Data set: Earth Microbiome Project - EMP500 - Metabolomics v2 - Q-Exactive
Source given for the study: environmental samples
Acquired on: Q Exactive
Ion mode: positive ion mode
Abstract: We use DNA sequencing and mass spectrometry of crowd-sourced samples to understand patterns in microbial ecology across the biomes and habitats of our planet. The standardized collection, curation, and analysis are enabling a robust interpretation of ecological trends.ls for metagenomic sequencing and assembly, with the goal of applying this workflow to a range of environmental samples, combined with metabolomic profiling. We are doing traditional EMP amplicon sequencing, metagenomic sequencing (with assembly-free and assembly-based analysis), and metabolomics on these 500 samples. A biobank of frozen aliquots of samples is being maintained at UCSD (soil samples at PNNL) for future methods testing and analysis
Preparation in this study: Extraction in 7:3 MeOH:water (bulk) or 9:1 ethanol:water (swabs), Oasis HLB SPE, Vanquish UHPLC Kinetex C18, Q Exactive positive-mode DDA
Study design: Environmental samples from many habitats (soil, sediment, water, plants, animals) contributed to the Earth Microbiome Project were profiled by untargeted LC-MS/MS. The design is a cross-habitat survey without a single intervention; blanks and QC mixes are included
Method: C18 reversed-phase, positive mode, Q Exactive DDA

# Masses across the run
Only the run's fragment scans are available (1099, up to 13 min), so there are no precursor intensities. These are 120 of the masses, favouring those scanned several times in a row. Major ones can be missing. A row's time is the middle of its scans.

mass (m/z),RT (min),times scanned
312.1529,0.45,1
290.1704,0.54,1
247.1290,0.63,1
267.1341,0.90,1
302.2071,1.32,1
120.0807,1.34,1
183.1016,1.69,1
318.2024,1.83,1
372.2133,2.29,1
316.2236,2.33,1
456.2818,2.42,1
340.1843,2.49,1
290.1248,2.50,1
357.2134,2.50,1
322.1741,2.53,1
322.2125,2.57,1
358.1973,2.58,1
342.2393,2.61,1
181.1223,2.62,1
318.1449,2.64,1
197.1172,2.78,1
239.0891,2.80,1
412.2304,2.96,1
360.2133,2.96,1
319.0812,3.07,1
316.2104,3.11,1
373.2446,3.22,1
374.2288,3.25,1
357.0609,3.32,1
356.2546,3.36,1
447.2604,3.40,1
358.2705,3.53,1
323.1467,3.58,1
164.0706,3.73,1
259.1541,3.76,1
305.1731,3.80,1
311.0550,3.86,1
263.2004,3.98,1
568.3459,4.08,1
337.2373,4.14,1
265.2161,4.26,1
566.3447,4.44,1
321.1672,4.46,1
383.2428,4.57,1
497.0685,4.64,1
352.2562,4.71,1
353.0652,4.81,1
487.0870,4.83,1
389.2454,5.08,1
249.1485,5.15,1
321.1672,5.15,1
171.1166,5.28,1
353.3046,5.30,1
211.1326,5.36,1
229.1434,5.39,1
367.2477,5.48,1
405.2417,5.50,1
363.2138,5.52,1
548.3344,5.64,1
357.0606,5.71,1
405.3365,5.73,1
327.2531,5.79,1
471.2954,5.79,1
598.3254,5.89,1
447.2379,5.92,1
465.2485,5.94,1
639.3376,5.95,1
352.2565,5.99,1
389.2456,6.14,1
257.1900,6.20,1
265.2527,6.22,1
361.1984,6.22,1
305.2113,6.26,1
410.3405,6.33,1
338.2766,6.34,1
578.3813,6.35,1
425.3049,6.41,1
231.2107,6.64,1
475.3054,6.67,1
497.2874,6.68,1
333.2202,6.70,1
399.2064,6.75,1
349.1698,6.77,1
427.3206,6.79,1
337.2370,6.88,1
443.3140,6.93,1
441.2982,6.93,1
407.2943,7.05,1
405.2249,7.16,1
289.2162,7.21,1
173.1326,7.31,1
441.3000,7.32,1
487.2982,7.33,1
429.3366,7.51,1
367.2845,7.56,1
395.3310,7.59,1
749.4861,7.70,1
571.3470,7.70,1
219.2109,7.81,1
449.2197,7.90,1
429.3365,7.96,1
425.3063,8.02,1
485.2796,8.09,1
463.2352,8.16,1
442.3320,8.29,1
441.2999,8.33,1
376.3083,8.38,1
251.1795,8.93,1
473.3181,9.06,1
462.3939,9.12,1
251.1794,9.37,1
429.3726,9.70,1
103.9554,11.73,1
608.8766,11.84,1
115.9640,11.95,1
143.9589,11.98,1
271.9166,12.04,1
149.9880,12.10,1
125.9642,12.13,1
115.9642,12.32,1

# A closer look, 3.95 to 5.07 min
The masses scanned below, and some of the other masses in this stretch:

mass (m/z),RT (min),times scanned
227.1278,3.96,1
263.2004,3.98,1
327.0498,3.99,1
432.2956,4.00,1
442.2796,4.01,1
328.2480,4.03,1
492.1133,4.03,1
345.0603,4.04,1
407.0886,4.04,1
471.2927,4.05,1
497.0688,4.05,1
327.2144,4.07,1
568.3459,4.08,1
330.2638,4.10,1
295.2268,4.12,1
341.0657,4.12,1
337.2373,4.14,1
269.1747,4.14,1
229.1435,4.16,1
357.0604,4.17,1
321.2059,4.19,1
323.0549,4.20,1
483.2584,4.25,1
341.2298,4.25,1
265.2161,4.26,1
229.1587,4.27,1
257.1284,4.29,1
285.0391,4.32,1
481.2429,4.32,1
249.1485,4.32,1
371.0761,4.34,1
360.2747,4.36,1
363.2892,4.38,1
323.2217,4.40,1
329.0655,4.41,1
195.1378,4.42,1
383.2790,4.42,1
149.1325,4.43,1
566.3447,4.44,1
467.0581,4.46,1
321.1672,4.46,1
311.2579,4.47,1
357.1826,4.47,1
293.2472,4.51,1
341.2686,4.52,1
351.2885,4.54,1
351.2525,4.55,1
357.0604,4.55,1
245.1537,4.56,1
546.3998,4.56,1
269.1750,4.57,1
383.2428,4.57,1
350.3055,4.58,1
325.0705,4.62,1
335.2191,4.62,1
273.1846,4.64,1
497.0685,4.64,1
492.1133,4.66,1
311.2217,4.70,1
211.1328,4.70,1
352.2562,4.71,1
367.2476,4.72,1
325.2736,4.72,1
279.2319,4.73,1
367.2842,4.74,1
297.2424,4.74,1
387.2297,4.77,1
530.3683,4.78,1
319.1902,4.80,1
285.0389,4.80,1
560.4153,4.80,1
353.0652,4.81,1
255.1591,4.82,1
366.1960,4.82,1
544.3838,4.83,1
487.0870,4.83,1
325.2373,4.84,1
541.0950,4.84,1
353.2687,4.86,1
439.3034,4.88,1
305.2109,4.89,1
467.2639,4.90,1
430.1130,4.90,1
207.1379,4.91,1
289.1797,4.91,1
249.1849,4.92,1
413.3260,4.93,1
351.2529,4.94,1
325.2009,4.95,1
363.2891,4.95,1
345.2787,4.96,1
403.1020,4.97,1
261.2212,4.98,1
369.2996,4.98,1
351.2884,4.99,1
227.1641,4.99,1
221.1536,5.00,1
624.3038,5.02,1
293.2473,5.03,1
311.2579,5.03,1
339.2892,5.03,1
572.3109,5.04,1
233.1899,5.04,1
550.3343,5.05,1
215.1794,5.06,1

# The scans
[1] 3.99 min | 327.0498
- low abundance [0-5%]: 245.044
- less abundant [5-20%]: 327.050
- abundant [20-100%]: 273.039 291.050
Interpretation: Best ion formula, uncertain: C17H11O7+. This ion alone may not settle the call. Estimated probability 0.70.
Fragment ions: 273.039: C14H9O6+ loss of C3H2O | 327.050: precursor

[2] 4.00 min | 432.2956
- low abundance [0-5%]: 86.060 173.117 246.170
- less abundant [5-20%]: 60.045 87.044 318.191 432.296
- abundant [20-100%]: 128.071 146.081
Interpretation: Best ion formula, uncertain: C22H42NO7+. Estimated probability 0.76.
Fragment ions: 60.045: C2H6NO+ | 87.044: C4H7O2+ | 128.071: C6H10NO2+ | 146.081: C6H12NO3+ | 246.170: C12H24NO4+ | 318.191: C15H28NO6+ | 432.296: precursor

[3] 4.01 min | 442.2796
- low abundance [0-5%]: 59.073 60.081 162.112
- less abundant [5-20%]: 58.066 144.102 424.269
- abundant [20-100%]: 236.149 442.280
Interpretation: Best ion formula, uncertain: C23H40NO7+. Estimated probability 0.55.
Fragment ions: 58.066: C3H8N+ | 144.102: C7H14NO2+ | 162.112: C7H16NO3+ | 236.149: C10H22NO5+ | 424.269: C23H38NO6+ loss of H2O | 442.280: precursor

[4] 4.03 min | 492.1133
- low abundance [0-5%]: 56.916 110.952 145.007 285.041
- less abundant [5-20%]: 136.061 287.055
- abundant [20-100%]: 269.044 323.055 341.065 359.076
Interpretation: [M+NH4]+ of C22H18O12; a weak lead is Cc1cc(O)c(CO)c2c1C(=O)Oc1c(COC(=O)C=CC(=O)O)c(O)c(C(=O)O)c(C)c1O2 or something close to it. Estimated probability 0.68. Likely class: Depsides and depsidones.
Possible structures (probability): 39% Cc1cc(O)c(CO)c2c1C(=O)Oc1c(COC(=O)C=CC(=O)O)c(O)c(C(=O)O)c(C)c1O2 as [M+NH4]+ | 9% Cc1cc(O)c(CO)c2c1C(=O)Oc1c(CO)c(O)c(C(=O)NC(CC(=O)O)C(=O)O)c(C)c1O2 as [M+H]+ (in silico) | 52% other
Fragment ions: 269.044: C15H9O5+ | 287.055: C15H11O6+ | 323.055: C18H11O6+ | 341.065: C18H13O7+ | 359.076: C18H15O8+

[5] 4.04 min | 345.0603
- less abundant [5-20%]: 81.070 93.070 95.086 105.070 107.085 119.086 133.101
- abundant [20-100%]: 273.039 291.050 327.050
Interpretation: Composition C17H13O8+; not identified further. Estimated probability 0.99.
Fragment ions: 273.039: C14H9O6+ loss of C3H4O2 | 291.050: C14H11O7+ loss of C3H2O | 327.050: C17H11O7+ loss of H2O

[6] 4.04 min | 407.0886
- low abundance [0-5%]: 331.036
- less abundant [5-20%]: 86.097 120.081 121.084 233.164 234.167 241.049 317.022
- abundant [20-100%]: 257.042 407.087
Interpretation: By mass alone: 120.081 C8H10N+, 86.097 C5H12N+. Tentative formulas, best first: C16H20N2NaO7S+, score 0.30.

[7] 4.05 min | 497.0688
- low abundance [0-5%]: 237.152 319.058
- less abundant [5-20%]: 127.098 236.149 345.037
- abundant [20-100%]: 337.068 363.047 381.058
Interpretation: Elutes with scan 4, and together they fit one molecule, C22H18O12, as [M+NH4]+ there and [M+Na]+ here. The ion is then C22H18NaO12+.
Possible structures for C22H18O12 [M+Na]+ (probability): 10% Cc1cc(O)c(CO)c2c1C(=O)Oc1c(COC(=O)C=CC(=O)O)c(O)c(C(=O)O)c(C)c1O2 | 90% other
Fragment ions: 337.068: C17H14NaO6+ | 345.037: C18H10NaO6+ | 363.047: C18H12NaO7+ | 381.058: C18H14NaO8+

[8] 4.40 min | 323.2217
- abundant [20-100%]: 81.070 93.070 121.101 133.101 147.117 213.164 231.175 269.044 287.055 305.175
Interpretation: Composition C19H31O4+; not identified further. Estimated probability 1.00.
Fragment ions: 81.070: C6H9+ | 93.070: C7H9+ | 213.164: C16H21+ | 231.175: C16H23O+ loss of C3H8O3

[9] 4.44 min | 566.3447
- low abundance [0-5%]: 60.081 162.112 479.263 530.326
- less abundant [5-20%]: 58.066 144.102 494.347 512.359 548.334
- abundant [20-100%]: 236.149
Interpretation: Mass differences fit H2O to 548.334. By mass alone: 144.102 C7H14NO2+, 58.066 C3H8N+. Tentative formulas, best first: C29H48N3O8+, score 0.18; C32H49NNaO6+, score 0.14; C29H53KNO7+, score 0.08.

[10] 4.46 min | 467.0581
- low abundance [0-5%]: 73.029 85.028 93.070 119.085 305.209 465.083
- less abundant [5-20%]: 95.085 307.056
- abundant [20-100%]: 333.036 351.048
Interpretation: Tentative formulas, best first: C19H19N2O8S2+, score 0.66. The first would be C19H18N2O8S2 as [M+H]+. If C19H19N2O8S2+: assigned ions: 351.048 C15H15N2O4S2+, 95.085 C7H11+, 73.029 C3H5O2+.

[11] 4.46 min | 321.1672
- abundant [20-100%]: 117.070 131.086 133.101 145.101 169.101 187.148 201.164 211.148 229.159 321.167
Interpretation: Likely formula C16H26O5 ([M+Na]+, ion C16H26NaO5+). Estimated probability 0.75.
Fragment ions: 117.070: C9H9+ | 131.086: C10H11+ | 145.101: C11H13+ | 169.101: C13H13+ | 187.148: C14H19+ | 201.164: C15H21+ | 229.159: C16H21O+ | 321.167: precursor

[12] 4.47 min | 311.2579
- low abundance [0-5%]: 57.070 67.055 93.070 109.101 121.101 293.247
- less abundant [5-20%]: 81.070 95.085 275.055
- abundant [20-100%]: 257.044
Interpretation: Composition C19H35O3+; not identified further. Some main peaks are unassigned, so the spectrum may be mixed.

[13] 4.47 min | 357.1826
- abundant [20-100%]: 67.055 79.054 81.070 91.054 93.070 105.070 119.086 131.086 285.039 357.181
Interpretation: By mass alone: 131.086 C10H11+, 119.086 C9H11+, 105.070 C8H9+, 93.070 C7H9+, 91.054 C7H7+, 81.070 C6H9+, 79.054 C6H7+, 67.055 C5H7+.

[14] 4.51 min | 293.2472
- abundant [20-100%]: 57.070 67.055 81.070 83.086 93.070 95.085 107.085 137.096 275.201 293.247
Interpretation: A weak lead: FA 18:3 methyl ester, C19H32O2, [M+H]+. Estimated probability 0.56.
Fragment ions: 57.070: C4H9+ | 67.055: C5H7+ | 81.070: C6H9+ | 83.086: C6H11+ | 93.070: C7H9+ | 95.085: C7H11+ | 107.085: C8H11+ | 137.096: C9H13O+ | 293.247: precursor

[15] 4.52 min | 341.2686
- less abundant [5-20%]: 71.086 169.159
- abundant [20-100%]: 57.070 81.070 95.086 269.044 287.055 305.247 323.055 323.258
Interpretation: Likely formula C20H36O4 ([M+H]+, ion C20H37O4+). Estimated probability 0.83.
Fragment ions: 57.070: C4H9+ | 71.086: C5H11+ | 81.070: C6H9+ | 95.086: C7H11+ | 169.159: C11H21O+ | 305.247: C20H33O2+ loss of 2 H2O | 323.258: C20H35O3+ loss of H2O

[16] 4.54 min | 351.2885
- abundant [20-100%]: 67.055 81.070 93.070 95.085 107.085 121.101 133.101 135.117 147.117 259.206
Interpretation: By mass alone: 107.085 C8H11+, 95.085 C7H11+, 93.070 C7H9+, 81.070 C6H9+, 67.055 C5H7+. Tentative formulas, best first: C22H39O3+, score 0.33.

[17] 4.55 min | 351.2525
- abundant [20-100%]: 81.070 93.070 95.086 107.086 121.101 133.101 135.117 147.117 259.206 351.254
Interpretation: Likely formula C21H34O4 ([M+H]+, ion C21H35O4+). Estimated probability 0.93.
Fragment ions: 81.070: C6H9+ | 93.070: C7H9+ | 95.086: C7H11+ | 107.086: C8H11+ | 259.206: C18H27O+ loss of C3H8O3 | 351.254: precursor

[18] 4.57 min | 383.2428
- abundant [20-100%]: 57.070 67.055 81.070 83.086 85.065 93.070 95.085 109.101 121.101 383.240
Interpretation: Tentative formulas, best first: C21H35O6+, score 0.87. If C21H35O6+: fragment formulas: 109.101 C8H13+, 95.085 C7H11+, 93.070 C7H9+, 85.065 C5H9O+, 83.086 C6H11+, 81.070 C6H9+, 67.055 C5H7+, 57.070 C4H9+.

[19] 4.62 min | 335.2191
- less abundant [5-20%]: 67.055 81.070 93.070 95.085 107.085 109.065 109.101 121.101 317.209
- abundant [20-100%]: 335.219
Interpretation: Best ion formula, uncertain: C18H32NaO4+. Estimated probability 0.64.
Fragment ions: 67.055: C5H7+ | 81.070: C6H9+ | 93.070: C7H9+ | 95.085: C7H11+ | 107.085: C8H11+ | 109.065: C7H9O+ | 109.101: C8H13+ | 317.209: C18H30NaO3+ loss of H2O | 335.219: precursor

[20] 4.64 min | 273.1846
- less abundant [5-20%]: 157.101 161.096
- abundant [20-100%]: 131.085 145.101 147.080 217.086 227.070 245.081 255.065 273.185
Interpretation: Composition C18H25O2+; not identified further. Estimated probability 1.00.
Fragment ions: 131.085: C10H11+ | 145.101: C11H13+ | 147.080: C10H11O+ | 157.101: C12H13+ | 161.096: C11H13O+ | 273.185: precursor

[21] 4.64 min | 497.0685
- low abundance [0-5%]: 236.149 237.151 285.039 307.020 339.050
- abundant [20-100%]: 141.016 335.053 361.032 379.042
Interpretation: Likely formula C22H18O12 ([M+Na]+, ion C22H18NaO12+). Estimated probability 1.00. Likely class: Depsides and depsidones.
Possible structures for C22H18O12 [M+Na]+ (probability): 27% Cc1cc(O)c(C=O)c2c1C(=O)Oc1c(COCOC=CC(=O)O)c(O)c(C(=O)O)c(C)c1O2 | 22% Succinprotocetraric acid, Cc1cc(O)c(C=O)c2c1C(=O)Oc1c(COC(=O)CCC(=O)O)c(O)c(C(=O)O)c(C)c1O2 | 51% other
Fragment ions: 141.016: C4H6NaO4+ | 335.053: C17H12NaO6+ | 361.032: C18H10NaO7+ | 379.042: C18H12NaO8+

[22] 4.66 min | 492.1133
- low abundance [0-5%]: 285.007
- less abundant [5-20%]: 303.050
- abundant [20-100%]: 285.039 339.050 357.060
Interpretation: Comes out with scan 21, and together they fit one molecule, C22H18O12, as [M+Na]+ there and [M+NH4]+ here. [M+NH4]+ of C22H18O12; best candidate, uncertain: Succinprotocetraric acid, Cc1cc(O)c(C=O)c2c1C(=O)Oc1c(COC(=O)CCC(=O)O)c(O)c(C(=O)O)c(C)c1O2. Estimated probability 0.55.
Possible structures for C22H18O12 [M+NH4]+ (probability): 55% Succinprotocetraric acid, Cc1cc(O)c(C=O)c2c1C(=O)Oc1c(COC(=O)CCC(=O)O)c(O)c(C(=O)O)c(C)c1O2 | 12% Cc1cc(O)c(C=O)c2c1C(=O)Oc1c(COCOC=CC(=O)O)c(O)c(C(=O)O)c(C)c1O2 | 33% other
Fragment ions: 285.039: C15H9O6+ | 303.050: C15H11O7+ | 339.050: C18H11O7+ | 357.060: C18H13O8+

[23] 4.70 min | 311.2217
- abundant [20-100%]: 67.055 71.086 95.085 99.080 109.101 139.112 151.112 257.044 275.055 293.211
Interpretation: Composition C18H31O4+; not identified further. Estimated probability 1.00.
Fragment ions: 67.055: C5H7+ | 71.086: C5H11+ | 95.085: C7H11+ | 99.080: C6H11O+ | 109.101: C8H13+ | 139.112: C9H15O+ | 151.112: C10H15O+ | 293.211: C18H29O3+ loss of H2O

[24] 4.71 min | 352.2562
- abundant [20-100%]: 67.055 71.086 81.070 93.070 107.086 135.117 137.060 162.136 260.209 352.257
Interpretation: Composition C21H35O4+; not identified further. The selected precursor is its M+1 isotope peak. Estimated probability 0.92.

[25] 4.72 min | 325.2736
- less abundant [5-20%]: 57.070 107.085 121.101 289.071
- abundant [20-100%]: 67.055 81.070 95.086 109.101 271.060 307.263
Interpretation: Composition C20H37O3+; not identified further. Estimated probability 1.00.
Fragment ions: 57.070: C4H9+ | 67.055: C5H7+ | 81.070: C6H9+ | 95.086: C7H11+ | 107.085: C8H11+ | 109.101: C8H13+ | 307.263: C20H35O2+ loss of H2O

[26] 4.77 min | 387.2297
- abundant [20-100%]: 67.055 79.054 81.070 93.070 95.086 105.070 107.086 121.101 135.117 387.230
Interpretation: Best ion formula, uncertain: C25H32NaO2+. This ion alone may not settle the call. Estimated probability 0.74.
Fragment ions: 67.055: C5H7+ | 79.054: C6H7+ | 81.070: C6H9+ | 93.070: C7H9+ | 95.086: C7H11+ | 105.070: C8H9+ | 107.086: C8H11+ | 387.230: precursor

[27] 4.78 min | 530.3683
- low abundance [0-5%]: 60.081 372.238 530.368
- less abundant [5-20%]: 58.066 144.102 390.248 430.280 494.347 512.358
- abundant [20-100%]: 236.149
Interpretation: A weak lead: LDGTS 18:2;O2, C28H51NO8, [M+H]+. Estimated probability 0.61.
Fragment ions: 58.066: C3H8N+ | 144.102: C7H14NO2+ | 236.149: C10H22NO5+ | 372.238: C19H34NO6+ | 390.248: C19H36NO7+ | 430.280: C22H40NO7+ | 494.347: C28H48NO6+ loss of 2 H2O | 512.358: C28H50NO7+ loss of H2O | 530.368: precursor

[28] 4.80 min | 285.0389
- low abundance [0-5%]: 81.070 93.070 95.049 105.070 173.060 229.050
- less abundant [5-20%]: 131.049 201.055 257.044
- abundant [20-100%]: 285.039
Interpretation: Best ion formula, uncertain: C15H9O6+. A better scan would help confirm this.

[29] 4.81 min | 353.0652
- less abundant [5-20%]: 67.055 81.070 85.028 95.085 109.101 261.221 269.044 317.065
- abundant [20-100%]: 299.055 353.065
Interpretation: Best ion formula, uncertain: C19H13O7+. Estimated probability 0.70.
Fragment ions: 85.028: C4H5O2+ | 269.044: C15H9O5+ loss of C4H4O2 | 299.055: C16H11O6+ loss of C3H2O | 353.065: precursor

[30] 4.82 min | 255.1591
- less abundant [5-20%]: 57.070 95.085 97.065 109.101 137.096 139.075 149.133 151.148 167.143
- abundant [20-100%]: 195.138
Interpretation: Likely formula C14H22O4 ([M+H]+, ion C14H23O4+). Estimated probability 0.89.
Fragment ions: 57.070: C4H9+ | 95.085: C7H11+ | 97.065: C6H9O+ | 109.101: C8H13+ | 137.096: C9H13O+ | 139.075: C8H11O2+ | 149.133: C11H17+ | 151.148: C11H19+ | 167.143: C11H19O+ loss of C3H4O3 | 195.138: C12H19O2+ loss of C2H4O2

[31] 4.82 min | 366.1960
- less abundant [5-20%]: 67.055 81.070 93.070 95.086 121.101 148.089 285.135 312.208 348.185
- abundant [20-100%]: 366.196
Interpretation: Mass differences fit H2O to 348.185. By mass alone: 95.086 C7H11+, 93.070 C7H9+, 81.070 C6H9+, 67.055 C5H7+.

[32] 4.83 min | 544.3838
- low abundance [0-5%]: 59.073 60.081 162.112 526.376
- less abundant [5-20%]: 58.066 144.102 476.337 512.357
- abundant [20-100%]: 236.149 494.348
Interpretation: Tentative formulas, best first: C29H54NO8+, score 0.90. The first would be C29H53NO8 as [M+H]+. If C29H54NO8+: peaks explained: 512.357 C28H50NO7+, 494.348 C28H48NO6+, 476.337 C28H46NO5+, 236.149 C10H22NO5+, 144.102 C7H14NO2+, 58.066 C3H8N+.

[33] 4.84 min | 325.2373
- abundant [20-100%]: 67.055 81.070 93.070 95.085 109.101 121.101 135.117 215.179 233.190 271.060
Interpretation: Likely the lipid MG 16:3 (C19H32O4, [M+H]+). Estimated probability 0.76.
Fragment ions: 67.055: C5H7+ | 81.070: C6H9+ | 93.070: C7H9+ | 95.085: C7H11+ | 109.101: C8H13+ | 215.179: C16H23+ | 233.190: C16H25O+ loss of C3H8O3

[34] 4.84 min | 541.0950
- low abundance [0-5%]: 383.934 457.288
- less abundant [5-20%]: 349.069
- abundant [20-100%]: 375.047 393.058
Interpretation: Best ion formula, uncertain: C24H22NaO13+. Estimated probability 0.61.
Fragment ions: 349.069: C18H14NaO6+ | 375.047: C19H12NaO7+ | 393.058: C19H14NaO8+

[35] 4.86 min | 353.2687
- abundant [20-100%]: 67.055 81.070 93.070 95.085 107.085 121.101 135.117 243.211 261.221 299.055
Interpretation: Composition C21H37O4+; not identified further. Estimated probability 1.00.
Fragment ions: 67.055: C5H7+ | 81.070: C6H9+ | 93.070: C7H9+ | 95.085: C7H11+ | 107.085: C8H11+ | 243.211: C18H27+ | 261.221: C18H29O+ loss of C3H8O3

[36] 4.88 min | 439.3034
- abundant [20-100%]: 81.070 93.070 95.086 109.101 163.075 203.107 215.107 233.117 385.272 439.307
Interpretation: Mass differences fit 3 H2O to 385.272. By mass alone: 109.101 C8H13+, 95.086 C7H11+, 93.070 C7H9+, 81.070 C6H9+. Tentative formulas, best first: C23H44NaO6+, score 0.14.

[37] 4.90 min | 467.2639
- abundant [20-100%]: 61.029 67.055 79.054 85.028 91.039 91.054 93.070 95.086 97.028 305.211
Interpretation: Likely the lipid MGMG 16:4 (C25H40O9, [M+H-H2O]+). Estimated probability 0.77.
Fragment ions: 61.029: C2H5O2+ | 67.055: C5H7+ | 79.054: C6H7+ | 85.028: C4H5O2+ | 91.039: C3H7O3+ | 91.054: C7H7+ | 93.070: C7H9+ | 95.086: C7H11+ | 97.028: C5H5O2+ | 305.211: C19H29O3+

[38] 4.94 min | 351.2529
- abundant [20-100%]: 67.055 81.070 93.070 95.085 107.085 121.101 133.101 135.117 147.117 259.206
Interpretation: A weak lead: MG 18:4, C21H34O4, [M+H]+. Estimated probability 0.68.
Fragment ions: 67.055: C5H7+ | 81.070: C6H9+ | 93.070: C7H9+ | 95.085: C7H11+ | 107.085: C8H11+ | 259.206: C18H27O+ loss of C3H8O3

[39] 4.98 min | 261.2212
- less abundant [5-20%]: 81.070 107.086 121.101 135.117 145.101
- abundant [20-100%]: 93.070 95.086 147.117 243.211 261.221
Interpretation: A weak lead: FA 18:3, C18H30O2, [M+H-H2O]+. Estimated probability 0.54.
Fragment ions: 81.070: C6H9+ | 93.070: C7H9+ | 95.086: C7H11+ | 107.086: C8H11+ | 145.101: C11H13+ | 243.211: C18H27+ loss of H2O | 261.221: precursor

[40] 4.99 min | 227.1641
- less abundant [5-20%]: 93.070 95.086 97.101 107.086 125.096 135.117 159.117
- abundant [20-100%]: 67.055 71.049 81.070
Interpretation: A weak lead: FA 12:2;O methyl ester, C13H22O3, [M+H]+. Estimated probability 0.58.
Fragment ions: 67.055: C5H7+ | 71.049: C4H7O+ | 81.070: C6H9+ | 93.070: C7H9+ | 95.086: C7H11+ | 97.101: C7H13+ | 107.086: C8H11+ | 125.096: C8H13O+ | 159.117: C12H15+

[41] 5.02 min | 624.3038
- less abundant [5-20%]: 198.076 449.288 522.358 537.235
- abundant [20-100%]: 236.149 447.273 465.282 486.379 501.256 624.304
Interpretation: No confident match or formula.

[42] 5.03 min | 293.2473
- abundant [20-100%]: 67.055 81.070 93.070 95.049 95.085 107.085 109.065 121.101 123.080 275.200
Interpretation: A weak lead: FA 18:3 methyl ester, C19H32O2, [M+H]+. Estimated probability 0.54.
Fragment ions: 67.055: C5H7+ | 81.070: C6H9+ | 93.070: C7H9+ | 95.049: C6H7O+ | 95.085: C7H11+ | 107.085: C8H11+ | 109.065: C7H9O+ | 123.080: C8H11O+

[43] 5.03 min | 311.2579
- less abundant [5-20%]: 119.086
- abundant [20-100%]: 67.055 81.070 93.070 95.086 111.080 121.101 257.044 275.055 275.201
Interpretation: Composition C19H35O3+; not identified further. Estimated probability 0.99.
Fragment ions: 67.055: C5H7+ | 81.070: C6H9+ | 93.070: C7H9+ | 95.086: C7H11+ | 111.080: C7H11O+ | 119.086: C9H11+

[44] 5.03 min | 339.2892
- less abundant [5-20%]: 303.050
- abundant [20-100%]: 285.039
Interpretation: Composition C21H39O3+; not identified further. A better scan would help confirm this. Some main peaks are unassigned, so the spectrum may be mixed.

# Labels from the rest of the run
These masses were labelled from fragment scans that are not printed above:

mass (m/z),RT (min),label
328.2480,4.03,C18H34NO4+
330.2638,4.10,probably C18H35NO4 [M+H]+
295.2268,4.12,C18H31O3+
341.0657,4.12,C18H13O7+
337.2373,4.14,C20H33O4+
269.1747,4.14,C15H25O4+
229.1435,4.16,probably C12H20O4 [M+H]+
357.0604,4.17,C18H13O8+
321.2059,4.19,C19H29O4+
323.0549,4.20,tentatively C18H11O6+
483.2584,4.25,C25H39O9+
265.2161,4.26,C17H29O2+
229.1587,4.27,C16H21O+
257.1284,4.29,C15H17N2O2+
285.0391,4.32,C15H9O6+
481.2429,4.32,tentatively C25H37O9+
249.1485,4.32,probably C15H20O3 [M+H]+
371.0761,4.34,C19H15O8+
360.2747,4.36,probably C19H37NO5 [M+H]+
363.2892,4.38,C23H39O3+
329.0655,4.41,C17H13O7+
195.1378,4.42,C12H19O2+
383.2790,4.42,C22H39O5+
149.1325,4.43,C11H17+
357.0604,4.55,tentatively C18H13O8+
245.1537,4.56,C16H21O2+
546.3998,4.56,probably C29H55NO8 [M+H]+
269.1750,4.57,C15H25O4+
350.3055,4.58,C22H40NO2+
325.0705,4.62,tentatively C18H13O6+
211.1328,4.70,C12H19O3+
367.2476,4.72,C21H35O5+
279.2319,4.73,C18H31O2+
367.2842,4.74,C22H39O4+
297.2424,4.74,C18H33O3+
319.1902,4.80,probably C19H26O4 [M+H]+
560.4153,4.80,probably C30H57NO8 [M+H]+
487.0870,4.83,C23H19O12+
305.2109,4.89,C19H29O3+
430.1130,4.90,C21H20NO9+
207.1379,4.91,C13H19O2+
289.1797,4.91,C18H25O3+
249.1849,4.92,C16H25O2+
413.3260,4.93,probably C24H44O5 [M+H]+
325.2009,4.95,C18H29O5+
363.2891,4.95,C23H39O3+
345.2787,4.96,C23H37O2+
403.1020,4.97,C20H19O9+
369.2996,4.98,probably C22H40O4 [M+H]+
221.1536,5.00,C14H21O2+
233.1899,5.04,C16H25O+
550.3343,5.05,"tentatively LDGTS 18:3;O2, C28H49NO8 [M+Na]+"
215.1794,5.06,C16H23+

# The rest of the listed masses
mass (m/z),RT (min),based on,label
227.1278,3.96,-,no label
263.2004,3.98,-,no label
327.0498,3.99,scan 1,tentatively C17H11O7+
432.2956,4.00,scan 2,tentatively C22H42NO7+
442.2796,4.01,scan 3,tentatively C23H40NO7+
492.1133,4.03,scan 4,"tentatively Cc1cc(O)c(CO)c2c1C(=O)Oc1c(COC(=O)C=CC(=O)O)c(O)c(C(=O)O)c(C)c1O2 or an isomer, C22H18O12 [M+NH4]+"
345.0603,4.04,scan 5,C17H13O8+
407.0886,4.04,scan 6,no label
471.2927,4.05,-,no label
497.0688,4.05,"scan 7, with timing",probably [M+Na]+ of the molecule that gives 492.1133 (C22H18O12)
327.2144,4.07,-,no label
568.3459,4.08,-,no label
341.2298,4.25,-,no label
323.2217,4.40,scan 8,C19H31O4+
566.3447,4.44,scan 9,no label
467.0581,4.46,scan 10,no label
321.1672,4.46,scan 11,probably C16H26O5 [M+Na]+
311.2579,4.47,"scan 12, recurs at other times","probably C19H35O3+ (the spectrum may be mixed) (perhaps background, or a peak's tail)"
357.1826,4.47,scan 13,no label
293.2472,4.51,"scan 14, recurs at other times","tentatively FA 18:3 methyl ester, C19H32O2 [M+H]+ (perhaps background, or a peak's tail)"
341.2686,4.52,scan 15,probably C20H36O4 [M+H]+
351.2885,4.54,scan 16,no label
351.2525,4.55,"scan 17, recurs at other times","probably C21H34O4 [M+H]+ (perhaps background, or a peak's tail)"
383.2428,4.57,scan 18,no label
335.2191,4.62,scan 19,tentatively C18H32NaO4+
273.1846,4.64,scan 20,C18H25O2+
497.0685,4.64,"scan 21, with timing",probably [M+Na]+ of the molecule that gives 492.1133 (tentatively Succinprotocetraric acid)
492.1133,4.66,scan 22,"tentatively Succinprotocetraric acid, C22H18O12 [M+NH4]+"
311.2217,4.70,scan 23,C18H31O4+
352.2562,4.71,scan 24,perhaps an isotope peak of C21H35O4+
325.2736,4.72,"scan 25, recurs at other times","C20H37O3+ (perhaps background, or a peak's tail)"
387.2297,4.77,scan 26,tentatively C25H32NaO2+
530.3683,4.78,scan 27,"tentatively LDGTS 18:2;O2, C28H51NO8 [M+H]+"
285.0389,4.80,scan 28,tentatively C15H9O6+
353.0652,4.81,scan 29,tentatively C19H13O7+
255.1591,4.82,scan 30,probably C14H22O4 [M+H]+
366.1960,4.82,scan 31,no label
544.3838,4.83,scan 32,no label
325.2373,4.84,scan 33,"likely MG 16:3, C19H32O4 [M+H]+"
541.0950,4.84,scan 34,tentatively C24H22NaO13+
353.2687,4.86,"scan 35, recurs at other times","C21H37O4+ (perhaps background, or a peak's tail)"
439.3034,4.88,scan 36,no label
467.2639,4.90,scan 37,"likely MGMG 16:4, C25H40O9 [M+H-H2O]+"
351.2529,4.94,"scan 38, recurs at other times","tentatively MG 18:4, C21H34O4 [M+H]+ (perhaps background, or a peak's tail)"
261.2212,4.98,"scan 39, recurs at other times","tentatively FA 18:3, C18H30O2 [M+H-H2O]+ (perhaps background, or a peak's tail)"
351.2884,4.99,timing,probably [M+H-H2O]+ of the molecule that gives 369.2996 (C22H40O4)
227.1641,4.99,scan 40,"tentatively FA 12:2;O methyl ester, C13H22O3 [M+H]+"
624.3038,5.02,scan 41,no label
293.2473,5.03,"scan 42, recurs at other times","tentatively FA 18:3 methyl ester, C19H32O2 [M+H]+ (perhaps background, or a peak's tail)"
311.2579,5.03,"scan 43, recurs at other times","C19H35O3+ (perhaps background, or a peak's tail)"
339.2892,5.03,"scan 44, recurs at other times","probably C21H39O3+ (the spectrum may be mixed) (perhaps background, or a peak's tail)"
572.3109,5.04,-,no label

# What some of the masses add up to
- At 4.03 min, 2 masses probably come from one molecule, tentatively Cc1cc(O)c(CO)c2c1C(=O)Oc1c(COC(=O)C=CC(=O)O)c(O)c(C(=O)O)c(C)c1O2 or an isomer (C22H18O12): 492.1133 [M+NH4]+ and 497.0688 [M+Na]+.
- At 4.66 min, 2 masses probably come from one molecule, tentatively Succinprotocetraric acid (C22H18O12): 492.1133 [M+NH4]+ and 497.0685 [M+Na]+.
- At 4.98 min, 2 masses probably come from one molecule, C22H40O4: 369.2996 [M+H]+ and 351.2884 [M+H-H2O]+.